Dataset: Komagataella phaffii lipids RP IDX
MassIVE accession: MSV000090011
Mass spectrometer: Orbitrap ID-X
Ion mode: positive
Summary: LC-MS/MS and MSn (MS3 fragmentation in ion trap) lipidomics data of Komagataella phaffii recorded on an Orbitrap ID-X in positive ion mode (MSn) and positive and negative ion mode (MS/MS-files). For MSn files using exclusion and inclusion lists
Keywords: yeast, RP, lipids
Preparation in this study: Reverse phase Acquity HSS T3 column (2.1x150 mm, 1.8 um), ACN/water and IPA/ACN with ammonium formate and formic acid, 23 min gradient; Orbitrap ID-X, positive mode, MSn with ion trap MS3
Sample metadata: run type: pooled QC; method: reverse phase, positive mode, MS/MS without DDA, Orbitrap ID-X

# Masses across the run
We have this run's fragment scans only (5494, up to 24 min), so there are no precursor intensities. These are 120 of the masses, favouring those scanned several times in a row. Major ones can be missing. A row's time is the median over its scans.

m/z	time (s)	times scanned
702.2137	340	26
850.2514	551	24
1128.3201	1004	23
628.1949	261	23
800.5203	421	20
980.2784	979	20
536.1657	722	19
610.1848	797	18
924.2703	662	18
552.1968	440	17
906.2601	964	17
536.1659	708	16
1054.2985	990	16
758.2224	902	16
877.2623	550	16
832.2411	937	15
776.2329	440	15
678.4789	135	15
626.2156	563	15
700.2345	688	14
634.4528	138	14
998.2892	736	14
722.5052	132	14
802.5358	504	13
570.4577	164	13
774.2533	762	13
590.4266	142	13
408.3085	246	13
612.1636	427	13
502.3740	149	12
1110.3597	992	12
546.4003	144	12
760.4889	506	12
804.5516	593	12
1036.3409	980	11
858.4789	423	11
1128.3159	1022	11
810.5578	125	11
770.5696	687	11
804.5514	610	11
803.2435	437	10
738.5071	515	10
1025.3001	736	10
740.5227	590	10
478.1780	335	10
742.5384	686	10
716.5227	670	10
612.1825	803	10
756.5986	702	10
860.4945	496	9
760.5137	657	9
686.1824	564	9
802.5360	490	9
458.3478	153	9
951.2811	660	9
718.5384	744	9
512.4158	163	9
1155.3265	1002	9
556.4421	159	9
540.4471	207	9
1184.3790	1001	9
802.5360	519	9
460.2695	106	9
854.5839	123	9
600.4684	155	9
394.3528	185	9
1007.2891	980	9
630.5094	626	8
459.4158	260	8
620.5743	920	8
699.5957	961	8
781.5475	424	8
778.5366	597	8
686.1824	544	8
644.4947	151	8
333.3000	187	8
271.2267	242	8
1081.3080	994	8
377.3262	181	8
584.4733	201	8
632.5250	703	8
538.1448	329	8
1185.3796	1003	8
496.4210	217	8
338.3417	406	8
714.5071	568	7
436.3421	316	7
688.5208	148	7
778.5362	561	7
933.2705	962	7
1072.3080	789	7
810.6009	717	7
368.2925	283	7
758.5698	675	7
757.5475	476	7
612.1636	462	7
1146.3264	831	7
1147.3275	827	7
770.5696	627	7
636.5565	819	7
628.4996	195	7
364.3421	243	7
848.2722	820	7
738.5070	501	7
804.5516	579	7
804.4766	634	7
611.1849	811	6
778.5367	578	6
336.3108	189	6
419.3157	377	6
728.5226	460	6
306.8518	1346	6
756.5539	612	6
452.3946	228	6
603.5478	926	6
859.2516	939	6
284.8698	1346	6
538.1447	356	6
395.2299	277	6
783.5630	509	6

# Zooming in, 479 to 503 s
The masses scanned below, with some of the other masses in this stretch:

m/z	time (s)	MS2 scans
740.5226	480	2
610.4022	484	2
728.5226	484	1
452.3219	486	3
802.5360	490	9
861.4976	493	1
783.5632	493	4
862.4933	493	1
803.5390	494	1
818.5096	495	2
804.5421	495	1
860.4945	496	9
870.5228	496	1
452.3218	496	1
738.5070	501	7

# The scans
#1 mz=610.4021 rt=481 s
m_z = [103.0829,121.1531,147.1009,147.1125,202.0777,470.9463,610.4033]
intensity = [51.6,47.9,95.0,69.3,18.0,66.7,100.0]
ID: Low-mass fragments fit 147.1125 C6H15N2O2+, 147.1009 C7H15O3+.

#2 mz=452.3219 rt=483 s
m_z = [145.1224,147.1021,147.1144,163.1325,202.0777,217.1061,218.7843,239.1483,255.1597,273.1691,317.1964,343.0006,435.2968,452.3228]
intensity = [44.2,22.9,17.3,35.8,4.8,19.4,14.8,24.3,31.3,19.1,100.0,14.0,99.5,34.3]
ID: Best ion formula, uncertain: C22H46NO8+.

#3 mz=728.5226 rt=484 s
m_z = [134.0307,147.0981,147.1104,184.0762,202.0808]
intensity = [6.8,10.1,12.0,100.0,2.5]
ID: Ion C40H75NO8P+, likely [M+H]+ of C40H74NO8P; structure open.
Peak formulas, by exact mass:
- 184.0762 C12H10NO+

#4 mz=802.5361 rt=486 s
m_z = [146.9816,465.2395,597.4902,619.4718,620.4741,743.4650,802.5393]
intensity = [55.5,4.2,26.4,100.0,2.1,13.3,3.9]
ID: Ion C44H78NNaO8P+, likely [M+Na]+ of C44H78NO8P; structure open. Likely class: Glycerophospholipids.
Peak formulas, by exact mass:
- 146.9816 C2H5NaO4P+
- 465.2395 C25H38O6P+
- 597.4902 C42H63NO+•
- 619.4718 C41H63O4+
- 802.5393 C44H78NNaO8P+ (precursor)

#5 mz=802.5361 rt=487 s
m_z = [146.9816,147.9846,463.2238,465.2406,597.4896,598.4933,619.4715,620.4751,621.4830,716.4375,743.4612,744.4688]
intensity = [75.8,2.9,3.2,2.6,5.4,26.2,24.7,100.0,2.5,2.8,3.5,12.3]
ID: Composition C44H78NNaO8P+; not identified further.
Peak formulas, by exact mass:
- 146.9816 C2H5NaO4P+
- 619.4715 C41H63O4+
- 620.4751 C35H68NNaO4P+
- 744.4688 C41H70NaO8P+•

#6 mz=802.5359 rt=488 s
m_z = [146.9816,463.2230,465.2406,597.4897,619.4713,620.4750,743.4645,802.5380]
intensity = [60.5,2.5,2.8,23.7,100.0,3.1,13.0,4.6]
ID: Ion C44H78NNaO8P+, likely [M+Na]+ of C44H78NO8P; structure open. Likely class: Glycerophospholipids.
Peak formulas, by exact mass:
- 146.9816 C2H5NaO4P+
- 597.4897 C42H63NO+•
- 619.4713 C41H63O4+
- 802.5380 C44H78NNaO8P+ (precursor)

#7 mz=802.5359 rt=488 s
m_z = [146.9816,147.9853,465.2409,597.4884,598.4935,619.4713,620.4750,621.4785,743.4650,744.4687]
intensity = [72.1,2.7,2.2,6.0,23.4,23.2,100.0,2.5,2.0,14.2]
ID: Composition C44H78NNaO8P+; not identified further.
Peak formulas, by exact mass:
- 146.9816 C2H5NaO4P+
- 619.4713 C41H63O4+
- 620.4750 C35H68NNaO4P+
- 744.4687 C41H70NaO8P+•

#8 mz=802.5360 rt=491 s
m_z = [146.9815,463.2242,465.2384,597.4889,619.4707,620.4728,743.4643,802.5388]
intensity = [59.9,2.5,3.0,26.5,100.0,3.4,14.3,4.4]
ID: Ion C44H78NNaO8P+, likely [M+Na]+ of C44H78NO8P; structure open.
Peak formulas, by exact mass:
- 146.9815 C2H5NaO4P+
- 597.4889 C42H63NO+•
- 619.4707 C41H63O4+
- 802.5388 C44H78NNaO8P+ (precursor)

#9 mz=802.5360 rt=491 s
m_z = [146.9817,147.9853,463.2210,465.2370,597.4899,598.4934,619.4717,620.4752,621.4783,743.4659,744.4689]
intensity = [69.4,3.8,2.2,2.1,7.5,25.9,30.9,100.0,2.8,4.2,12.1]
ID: Composition C44H78NNaO8P+; not identified further.
Peak formulas, by exact mass:
- 146.9817 C2H5NaO4P+
- 619.4717 C41H63O4+
- 620.4752 C35H68NNaO4P+
- 744.4689 C41H70NaO8P+•

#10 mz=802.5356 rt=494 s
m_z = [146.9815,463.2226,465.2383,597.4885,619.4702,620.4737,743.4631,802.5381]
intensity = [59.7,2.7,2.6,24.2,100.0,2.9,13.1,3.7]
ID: Composition C44H78NNaO8P+; not identified further.
Peak formulas, by exact mass:
- 146.9815 C2H5NaO4P+
- 802.5381 C44H78NNaO8P+ (precursor)

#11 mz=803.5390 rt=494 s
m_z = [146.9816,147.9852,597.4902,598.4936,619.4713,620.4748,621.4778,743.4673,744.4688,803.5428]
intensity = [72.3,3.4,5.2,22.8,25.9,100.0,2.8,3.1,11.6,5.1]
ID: Probably PC 36:5, C44H78NO8P, as [M+Na]+. The selected precursor is its M+1 isotope peak.

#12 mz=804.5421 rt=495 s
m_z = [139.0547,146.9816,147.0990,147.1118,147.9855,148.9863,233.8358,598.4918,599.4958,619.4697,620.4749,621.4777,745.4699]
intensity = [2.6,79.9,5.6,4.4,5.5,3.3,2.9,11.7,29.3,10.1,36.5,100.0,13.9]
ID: A weak lead: PC 36:5, C44H78NO8P, [M+Na]+. The selected precursor is its M+2 isotope peak.

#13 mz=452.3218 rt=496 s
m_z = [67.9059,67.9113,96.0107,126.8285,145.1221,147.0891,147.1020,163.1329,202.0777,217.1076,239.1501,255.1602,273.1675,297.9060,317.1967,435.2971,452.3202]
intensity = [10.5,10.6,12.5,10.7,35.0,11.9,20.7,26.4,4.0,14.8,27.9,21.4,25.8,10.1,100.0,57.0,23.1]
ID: Best ion formula, uncertain: C22H46NO8+.

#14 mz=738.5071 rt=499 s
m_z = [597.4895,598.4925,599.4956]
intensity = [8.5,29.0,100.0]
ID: Composition C41H73NO8P+; not identified further. Likely class: Glycerophospholipids.

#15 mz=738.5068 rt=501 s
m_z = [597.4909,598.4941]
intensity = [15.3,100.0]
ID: Ion C41H73NO8P+, likely [M+H]+ of C41H72NO8P; structure open.
Peak formulas, by exact mass:
- 598.4941 C35H69NO4P+

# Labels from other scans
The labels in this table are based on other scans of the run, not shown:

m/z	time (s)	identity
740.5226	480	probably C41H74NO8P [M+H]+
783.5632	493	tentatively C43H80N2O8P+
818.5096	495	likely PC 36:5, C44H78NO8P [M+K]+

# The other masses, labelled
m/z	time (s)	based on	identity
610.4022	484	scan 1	unknown
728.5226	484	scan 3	probably C40H74NO8P [M+H]+
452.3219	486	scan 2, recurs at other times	tentatively C22H46NO8+ (perhaps background, or a peak's tail)
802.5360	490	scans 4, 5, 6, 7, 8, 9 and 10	probably C44H78NO8P [M+Na]+
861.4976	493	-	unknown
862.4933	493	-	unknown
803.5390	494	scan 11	perhaps an isotope peak of C44H78NNaO8P+
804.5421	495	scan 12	perhaps an isotope peak of C44H78NNaO8P+
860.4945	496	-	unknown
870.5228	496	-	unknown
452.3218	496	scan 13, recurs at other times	tentatively C22H46NO8+ (perhaps background, or a peak's tail)
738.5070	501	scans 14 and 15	probably C41H72NO8P [M+H]+